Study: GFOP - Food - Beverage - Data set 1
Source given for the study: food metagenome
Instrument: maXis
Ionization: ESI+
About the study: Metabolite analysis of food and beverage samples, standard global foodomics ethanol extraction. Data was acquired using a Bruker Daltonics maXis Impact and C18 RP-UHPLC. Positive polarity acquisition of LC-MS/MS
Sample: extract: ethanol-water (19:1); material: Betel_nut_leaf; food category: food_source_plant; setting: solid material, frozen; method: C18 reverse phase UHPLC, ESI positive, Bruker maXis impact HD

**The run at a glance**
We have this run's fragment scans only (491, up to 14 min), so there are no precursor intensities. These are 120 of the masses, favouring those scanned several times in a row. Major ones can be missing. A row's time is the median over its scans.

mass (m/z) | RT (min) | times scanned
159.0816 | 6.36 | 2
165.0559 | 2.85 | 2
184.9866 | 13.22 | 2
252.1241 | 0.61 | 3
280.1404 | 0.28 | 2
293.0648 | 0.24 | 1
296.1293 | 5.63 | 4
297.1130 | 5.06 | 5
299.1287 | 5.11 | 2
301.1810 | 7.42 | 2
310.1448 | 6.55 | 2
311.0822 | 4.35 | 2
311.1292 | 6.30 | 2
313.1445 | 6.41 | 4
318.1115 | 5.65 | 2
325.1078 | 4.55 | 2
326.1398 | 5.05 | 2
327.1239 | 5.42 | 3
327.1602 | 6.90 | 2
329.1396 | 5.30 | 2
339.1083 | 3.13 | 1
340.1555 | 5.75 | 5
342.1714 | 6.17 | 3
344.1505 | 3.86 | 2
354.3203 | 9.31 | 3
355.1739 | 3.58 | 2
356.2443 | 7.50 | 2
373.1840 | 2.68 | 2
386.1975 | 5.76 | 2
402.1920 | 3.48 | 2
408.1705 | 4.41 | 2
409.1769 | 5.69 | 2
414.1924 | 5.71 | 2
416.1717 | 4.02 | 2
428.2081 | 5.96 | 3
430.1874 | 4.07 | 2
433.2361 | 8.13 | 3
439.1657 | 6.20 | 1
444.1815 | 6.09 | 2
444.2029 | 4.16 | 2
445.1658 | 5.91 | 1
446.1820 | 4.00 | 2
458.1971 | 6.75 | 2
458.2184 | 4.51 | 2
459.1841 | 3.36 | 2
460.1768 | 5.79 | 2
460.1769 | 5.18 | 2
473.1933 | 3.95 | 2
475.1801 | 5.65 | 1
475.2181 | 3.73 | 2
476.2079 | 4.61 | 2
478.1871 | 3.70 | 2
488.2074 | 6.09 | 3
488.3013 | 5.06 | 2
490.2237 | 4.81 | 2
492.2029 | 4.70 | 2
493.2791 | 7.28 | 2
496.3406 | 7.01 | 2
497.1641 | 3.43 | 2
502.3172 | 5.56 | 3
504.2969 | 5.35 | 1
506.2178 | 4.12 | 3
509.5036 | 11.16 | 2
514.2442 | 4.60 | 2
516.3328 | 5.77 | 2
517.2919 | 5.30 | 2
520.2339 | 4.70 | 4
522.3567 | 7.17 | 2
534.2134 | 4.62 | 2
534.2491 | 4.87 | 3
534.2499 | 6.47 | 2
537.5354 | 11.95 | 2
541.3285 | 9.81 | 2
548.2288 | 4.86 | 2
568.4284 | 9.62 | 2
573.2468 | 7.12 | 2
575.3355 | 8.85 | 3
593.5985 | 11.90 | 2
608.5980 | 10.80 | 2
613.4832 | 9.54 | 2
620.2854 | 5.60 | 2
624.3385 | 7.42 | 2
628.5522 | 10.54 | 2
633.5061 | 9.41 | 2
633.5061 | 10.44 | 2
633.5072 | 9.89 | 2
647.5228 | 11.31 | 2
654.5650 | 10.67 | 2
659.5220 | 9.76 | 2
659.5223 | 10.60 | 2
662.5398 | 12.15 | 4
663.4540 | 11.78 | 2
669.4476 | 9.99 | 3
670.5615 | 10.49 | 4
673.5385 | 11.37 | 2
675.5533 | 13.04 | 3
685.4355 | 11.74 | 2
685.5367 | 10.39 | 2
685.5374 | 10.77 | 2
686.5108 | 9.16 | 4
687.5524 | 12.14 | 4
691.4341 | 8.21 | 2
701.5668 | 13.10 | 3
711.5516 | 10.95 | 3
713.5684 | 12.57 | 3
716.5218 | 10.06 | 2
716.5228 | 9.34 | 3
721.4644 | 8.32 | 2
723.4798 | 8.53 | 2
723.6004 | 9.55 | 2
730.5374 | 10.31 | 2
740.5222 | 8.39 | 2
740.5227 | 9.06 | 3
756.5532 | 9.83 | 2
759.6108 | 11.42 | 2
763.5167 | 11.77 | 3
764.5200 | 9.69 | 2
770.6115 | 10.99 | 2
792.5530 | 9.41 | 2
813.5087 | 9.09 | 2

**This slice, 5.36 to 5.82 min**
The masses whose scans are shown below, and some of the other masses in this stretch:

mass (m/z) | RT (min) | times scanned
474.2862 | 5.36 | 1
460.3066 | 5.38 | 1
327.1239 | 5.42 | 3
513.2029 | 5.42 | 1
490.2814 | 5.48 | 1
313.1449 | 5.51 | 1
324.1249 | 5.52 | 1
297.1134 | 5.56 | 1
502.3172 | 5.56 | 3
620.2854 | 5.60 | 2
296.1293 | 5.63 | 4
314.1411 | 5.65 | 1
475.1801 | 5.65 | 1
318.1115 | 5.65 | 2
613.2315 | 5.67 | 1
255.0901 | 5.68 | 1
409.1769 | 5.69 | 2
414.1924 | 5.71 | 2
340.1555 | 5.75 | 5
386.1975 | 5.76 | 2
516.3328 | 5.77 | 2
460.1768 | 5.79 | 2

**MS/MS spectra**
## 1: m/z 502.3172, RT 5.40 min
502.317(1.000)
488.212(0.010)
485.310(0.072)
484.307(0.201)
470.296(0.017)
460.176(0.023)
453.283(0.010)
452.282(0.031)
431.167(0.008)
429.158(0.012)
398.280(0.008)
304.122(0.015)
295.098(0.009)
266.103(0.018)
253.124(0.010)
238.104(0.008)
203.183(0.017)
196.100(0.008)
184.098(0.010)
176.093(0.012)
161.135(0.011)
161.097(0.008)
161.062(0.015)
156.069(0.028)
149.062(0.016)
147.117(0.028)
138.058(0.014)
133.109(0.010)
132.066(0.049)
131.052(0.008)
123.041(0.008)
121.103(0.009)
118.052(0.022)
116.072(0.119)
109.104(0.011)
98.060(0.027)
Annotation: Neutral losses: H2O to 484.307. Low-mass fragments fit 161.135 C12H17+, 132.066 C5H10NO3+, 116.072 C5H10NO2+.

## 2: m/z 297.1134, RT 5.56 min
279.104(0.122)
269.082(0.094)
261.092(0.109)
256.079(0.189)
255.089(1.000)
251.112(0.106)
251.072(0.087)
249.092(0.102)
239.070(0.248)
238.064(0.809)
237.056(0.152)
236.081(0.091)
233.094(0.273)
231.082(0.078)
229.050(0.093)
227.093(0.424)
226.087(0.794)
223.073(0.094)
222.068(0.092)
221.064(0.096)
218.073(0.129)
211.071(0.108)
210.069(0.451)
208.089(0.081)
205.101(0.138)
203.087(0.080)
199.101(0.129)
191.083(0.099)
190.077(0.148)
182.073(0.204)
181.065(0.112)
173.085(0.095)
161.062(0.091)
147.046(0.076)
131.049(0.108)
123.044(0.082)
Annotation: Neutral losses: H2O to 279.104, 2 H2O to 261.092.

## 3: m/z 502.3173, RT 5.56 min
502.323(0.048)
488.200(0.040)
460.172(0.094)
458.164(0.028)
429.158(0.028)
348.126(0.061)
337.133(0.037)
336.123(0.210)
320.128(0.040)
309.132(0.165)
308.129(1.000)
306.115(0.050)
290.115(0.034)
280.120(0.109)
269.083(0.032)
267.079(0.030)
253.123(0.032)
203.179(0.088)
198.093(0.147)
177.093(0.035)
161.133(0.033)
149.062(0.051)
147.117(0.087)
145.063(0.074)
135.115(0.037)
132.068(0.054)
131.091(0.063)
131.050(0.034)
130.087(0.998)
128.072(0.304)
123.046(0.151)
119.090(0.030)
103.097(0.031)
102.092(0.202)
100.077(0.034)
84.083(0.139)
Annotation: Candidate ion formulas, none certain: C29H44NO6+ 0.45. Low-mass fragments fit 84.083 C5H10N+.

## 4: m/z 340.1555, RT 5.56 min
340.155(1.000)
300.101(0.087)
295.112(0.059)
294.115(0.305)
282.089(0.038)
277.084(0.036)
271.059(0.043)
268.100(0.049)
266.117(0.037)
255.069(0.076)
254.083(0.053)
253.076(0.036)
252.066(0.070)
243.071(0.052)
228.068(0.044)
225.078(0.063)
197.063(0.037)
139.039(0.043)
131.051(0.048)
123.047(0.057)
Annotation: Best ion formula, uncertain: C20H22NO4+. This scan alone may not settle the call. Estimated probability 0.89.
Annotated peaks:
340.155 C20H22NO4+ precursor
294.115 C18H16NO3+ (C2H6O lost)
268.100 C16H14NO3+ (C4H8O lost)
255.069 C15H11O4+ (C5H11N lost)
254.083 C15H12NO3+ (C5H10O lost)
252.066 C15H10NO3+ (C5H12O lost)
228.068 C13H10NO3+
197.063 C13H9O2+
139.039 C7H7O3+
131.051 C9H7O+

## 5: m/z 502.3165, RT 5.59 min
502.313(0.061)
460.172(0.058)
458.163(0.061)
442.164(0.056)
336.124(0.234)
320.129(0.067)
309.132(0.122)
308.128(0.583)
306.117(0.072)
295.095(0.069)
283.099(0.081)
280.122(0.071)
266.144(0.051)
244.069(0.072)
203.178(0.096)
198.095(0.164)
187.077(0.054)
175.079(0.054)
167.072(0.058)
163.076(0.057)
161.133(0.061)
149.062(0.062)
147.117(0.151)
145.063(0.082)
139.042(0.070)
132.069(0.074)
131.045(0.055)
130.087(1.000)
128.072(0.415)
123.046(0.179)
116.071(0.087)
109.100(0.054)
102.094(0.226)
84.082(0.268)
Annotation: Low-mass fragments fit 116.071 C5H10NO2+, 102.094 C5H12NO+, 84.082 C5H10N+. Often a marker: 84.082 (lysine or pipecolate immonium); isomers are possible.

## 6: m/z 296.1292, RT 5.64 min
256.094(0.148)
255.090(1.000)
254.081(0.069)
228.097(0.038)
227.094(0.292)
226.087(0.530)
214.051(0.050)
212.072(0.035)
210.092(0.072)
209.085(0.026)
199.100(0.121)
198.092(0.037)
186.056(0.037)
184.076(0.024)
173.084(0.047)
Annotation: Ion C18H18NO3+, likely [M+H]+ of C18H17NO3; structure open. Estimated probability 0.96.
Annotated peaks:
254.081 C15H12NO3+ (C3H6 lost)
226.087 C14H12NO2+ (C4H6O lost)
214.051 C12H8NO3+ (C6H10 lost)
210.092 C14H12NO+ (C4H6O2 lost)

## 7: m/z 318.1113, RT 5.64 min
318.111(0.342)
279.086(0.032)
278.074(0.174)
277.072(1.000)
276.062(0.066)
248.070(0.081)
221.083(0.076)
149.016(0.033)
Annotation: Elutes with scan 6, and the two masses fit one molecule, C18H17NO3, as [M+H]+ there and [M+Na]+ here. That would make the ion C18H17NNaO3+.
Annotated peaks:
318.111 C18H17NNaO3+ precursor
248.070 C14H11NNaO2+ (C4H6O lost)

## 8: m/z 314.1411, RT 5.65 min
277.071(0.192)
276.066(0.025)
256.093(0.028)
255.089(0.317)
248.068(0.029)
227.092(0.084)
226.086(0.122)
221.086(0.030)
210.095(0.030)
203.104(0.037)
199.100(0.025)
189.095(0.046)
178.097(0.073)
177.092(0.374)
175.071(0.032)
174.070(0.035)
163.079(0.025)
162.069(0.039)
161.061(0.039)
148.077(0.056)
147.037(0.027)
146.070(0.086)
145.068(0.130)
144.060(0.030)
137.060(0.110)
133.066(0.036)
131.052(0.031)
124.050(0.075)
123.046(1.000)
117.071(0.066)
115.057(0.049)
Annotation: Best ion formula, uncertain: C18H20NO4+. This ion alone may not settle the call. Estimated probability 0.67.
Annotated peaks:
177.092 C11H13O2+
148.077 C9H10NO+
145.068 C10H9O+
137.060 C8H9O2+
123.046 C7H7O2+
117.071 C9H9+

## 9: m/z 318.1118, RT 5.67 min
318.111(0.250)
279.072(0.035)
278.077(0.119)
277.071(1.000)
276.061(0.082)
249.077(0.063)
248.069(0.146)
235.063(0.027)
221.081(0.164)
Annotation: Comes out with scan 6, and the two masses fit one molecule, C18H17NO3, as [M+H]+ there and [M+Na]+ here. That would make the ion C18H17NNaO3+.
Annotated peaks:
318.111 C18H17NNaO3+ precursor
248.069 C14H11NNaO2+ (C4H6O lost)

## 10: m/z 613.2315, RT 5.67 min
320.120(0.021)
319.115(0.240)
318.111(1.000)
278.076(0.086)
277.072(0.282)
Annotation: Appears at about the same time as scan 6, and the two masses fit one molecule, C18H17NO3, as [M+H]+ there and [2M+Na]+ here. Going by this scan only: Candidate ion formulas, none certain: C32H37O12+ 0.12.

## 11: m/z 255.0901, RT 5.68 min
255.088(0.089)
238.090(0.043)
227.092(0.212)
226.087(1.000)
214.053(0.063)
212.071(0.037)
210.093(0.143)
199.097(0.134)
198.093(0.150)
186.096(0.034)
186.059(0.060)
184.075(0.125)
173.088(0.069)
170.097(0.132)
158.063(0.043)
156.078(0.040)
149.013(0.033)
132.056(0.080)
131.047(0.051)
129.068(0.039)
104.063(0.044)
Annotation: Reads as calcium adduct ion (CaC9H17N3O3+). Estimated probability 0.66.

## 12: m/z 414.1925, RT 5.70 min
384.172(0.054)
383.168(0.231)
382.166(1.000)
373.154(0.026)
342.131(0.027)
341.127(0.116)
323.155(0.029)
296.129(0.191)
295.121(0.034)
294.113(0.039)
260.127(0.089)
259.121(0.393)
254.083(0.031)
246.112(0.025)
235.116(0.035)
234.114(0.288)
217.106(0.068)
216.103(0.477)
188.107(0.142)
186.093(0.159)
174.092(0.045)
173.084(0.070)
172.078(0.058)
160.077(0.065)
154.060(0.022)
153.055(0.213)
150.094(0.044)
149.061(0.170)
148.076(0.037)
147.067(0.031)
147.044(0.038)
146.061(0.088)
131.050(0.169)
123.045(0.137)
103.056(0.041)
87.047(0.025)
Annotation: Ion C23H28NO6+, likely [M+H]+ of C23H27NO6; structure open. Estimated probability 0.83.
Annotated peaks:
382.166 C22H24NO5+ (CH4O lost)
296.129 C18H18NO3+
259.121 C12H19O6+
234.114 C13H16NO3+
216.103 C13H14NO2+
188.107 C12H14NO+
186.093 C12H12NO+
174.092 C11H12NO+
172.078 C11H10NO+
160.077 C10H10NO+
153.055 C8H9O3+
150.094 C9H12NO+
149.061 C9H9O2+
146.061 C9H8NO+
131.050 C9H7O+
123.045 C7H7O2+
103.056 C8H7+

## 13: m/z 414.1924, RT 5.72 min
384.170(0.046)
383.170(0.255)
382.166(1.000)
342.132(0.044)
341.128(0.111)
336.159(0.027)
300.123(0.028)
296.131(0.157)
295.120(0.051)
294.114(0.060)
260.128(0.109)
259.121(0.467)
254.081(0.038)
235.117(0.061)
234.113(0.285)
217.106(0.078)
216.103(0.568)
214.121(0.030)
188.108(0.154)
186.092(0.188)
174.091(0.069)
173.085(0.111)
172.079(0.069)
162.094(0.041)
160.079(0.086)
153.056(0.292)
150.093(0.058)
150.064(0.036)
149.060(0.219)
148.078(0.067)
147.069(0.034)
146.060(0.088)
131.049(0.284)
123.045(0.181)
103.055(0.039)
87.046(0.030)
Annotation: Ion C23H28NO6+, likely [M+H]+ of C23H27NO6; structure open. Estimated probability 0.83.
Annotated peaks:
382.166 C22H24NO5+ (CH4O lost)
296.131 C18H18NO3+
295.120 C15H19O6+
294.114 C18H16NO3+
259.121 C12H19O6+
234.113 C13H16NO3+
216.103 C13H14NO2+
188.108 C12H14NO+
186.092 C12H12NO+
174.091 C11H12NO+
162.094 C10H12NO+
153.056 C8H9O3+
150.093 C9H12NO+
149.060 C9H9O2+
148.078 C9H10NO+
146.060 C9H8NO+
131.049 C9H7O+
123.045 C7H7O2+

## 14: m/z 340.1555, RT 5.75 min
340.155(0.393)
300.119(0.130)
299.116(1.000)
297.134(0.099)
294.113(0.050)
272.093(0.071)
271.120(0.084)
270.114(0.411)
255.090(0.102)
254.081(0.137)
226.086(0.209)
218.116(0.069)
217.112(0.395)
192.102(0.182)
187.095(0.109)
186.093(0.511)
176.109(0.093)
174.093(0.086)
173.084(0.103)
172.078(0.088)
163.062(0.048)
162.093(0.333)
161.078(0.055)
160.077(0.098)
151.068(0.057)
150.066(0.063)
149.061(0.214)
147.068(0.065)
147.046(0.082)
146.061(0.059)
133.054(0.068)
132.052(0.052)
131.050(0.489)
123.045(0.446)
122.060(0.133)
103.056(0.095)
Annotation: Ion C20H22NO4+, likely [M+H]+ of C20H21NO4; structure open. Estimated probability 0.78.
Annotated peaks:
340.155 C20H22NO4+ precursor
294.113 C18H16NO3+ (C2H6O lost)
272.093 C15H14NO4+ (C5H8 lost)
270.114 C16H16NO3+ (C4H6O lost)
254.081 C15H12NO3+ (C5H10O lost)
226.086 C14H12NO2+
192.102 C11H14NO2+
186.093 C12H12NO+
176.109 C11H14NO+
174.093 C11H12NO+
173.084 C8H13O4+
172.078 C11H10NO+
162.093 C10H12NO+
160.077 C10H10NO+
149.061 C9H9O2+
147.068 C6H11O4+
147.046 C9H7O2+
146.061 C9H8NO+
131.050 C9H7O+
123.045 C7H7O2+
122.060 C7H8NO+
103.056 C8H7+

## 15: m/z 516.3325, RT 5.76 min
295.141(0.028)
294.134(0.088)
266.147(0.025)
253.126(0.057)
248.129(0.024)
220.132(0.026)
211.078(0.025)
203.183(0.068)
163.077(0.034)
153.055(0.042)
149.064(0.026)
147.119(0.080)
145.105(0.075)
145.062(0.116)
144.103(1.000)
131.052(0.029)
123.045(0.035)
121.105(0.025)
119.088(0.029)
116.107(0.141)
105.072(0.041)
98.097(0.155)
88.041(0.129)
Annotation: Low-mass fragments fit 147.119 C11H15+, 98.097 C6H12N+, 88.041 C3H6NO2+.

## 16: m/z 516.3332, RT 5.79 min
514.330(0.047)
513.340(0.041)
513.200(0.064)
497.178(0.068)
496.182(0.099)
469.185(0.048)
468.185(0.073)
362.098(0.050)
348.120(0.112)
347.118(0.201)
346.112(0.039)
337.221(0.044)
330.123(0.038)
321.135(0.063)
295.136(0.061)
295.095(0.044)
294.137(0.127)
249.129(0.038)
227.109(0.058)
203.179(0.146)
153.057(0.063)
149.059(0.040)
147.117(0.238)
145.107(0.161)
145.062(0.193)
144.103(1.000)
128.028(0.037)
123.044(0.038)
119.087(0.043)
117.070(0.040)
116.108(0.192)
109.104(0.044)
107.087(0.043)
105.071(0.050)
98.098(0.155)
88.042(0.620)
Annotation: Low-mass fragments fit 105.071 C8H9+, 98.098 C6H12N+.

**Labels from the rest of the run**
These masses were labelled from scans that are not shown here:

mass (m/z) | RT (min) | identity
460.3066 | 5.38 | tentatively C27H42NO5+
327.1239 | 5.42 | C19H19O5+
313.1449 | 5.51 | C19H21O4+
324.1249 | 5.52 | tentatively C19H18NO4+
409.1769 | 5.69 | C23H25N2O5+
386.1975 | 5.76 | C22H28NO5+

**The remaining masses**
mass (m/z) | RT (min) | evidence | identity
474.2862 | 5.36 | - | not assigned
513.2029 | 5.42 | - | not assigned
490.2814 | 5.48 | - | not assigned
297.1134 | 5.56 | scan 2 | not assigned
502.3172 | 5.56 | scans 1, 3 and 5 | not assigned
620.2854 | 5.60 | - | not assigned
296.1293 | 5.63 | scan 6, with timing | probably [M+H]+ of the molecule that gives 318.1115 (C18H17NO3)
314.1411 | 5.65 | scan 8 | tentatively C18H20NO4+
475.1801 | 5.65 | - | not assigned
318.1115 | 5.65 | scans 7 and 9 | probably C18H17NO3 [M+Na]+
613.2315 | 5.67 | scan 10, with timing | probably [2M+Na]+ of the molecule that gives 318.1115 (C18H17NO3)
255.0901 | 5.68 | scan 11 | probably a calcium adduct ion
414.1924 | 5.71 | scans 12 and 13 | probably C23H27NO6 [M+H]+
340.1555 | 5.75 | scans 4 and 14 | probably C20H21NO4 [M+H]+
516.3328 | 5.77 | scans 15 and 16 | not assigned
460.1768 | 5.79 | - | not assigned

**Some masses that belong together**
- At 5.65 min, 3 masses probably come from one molecule, C18H17NO3: 318.1115 [M+Na]+, 296.1293 [M+H]+ and 613.2315 [2M+Na]+.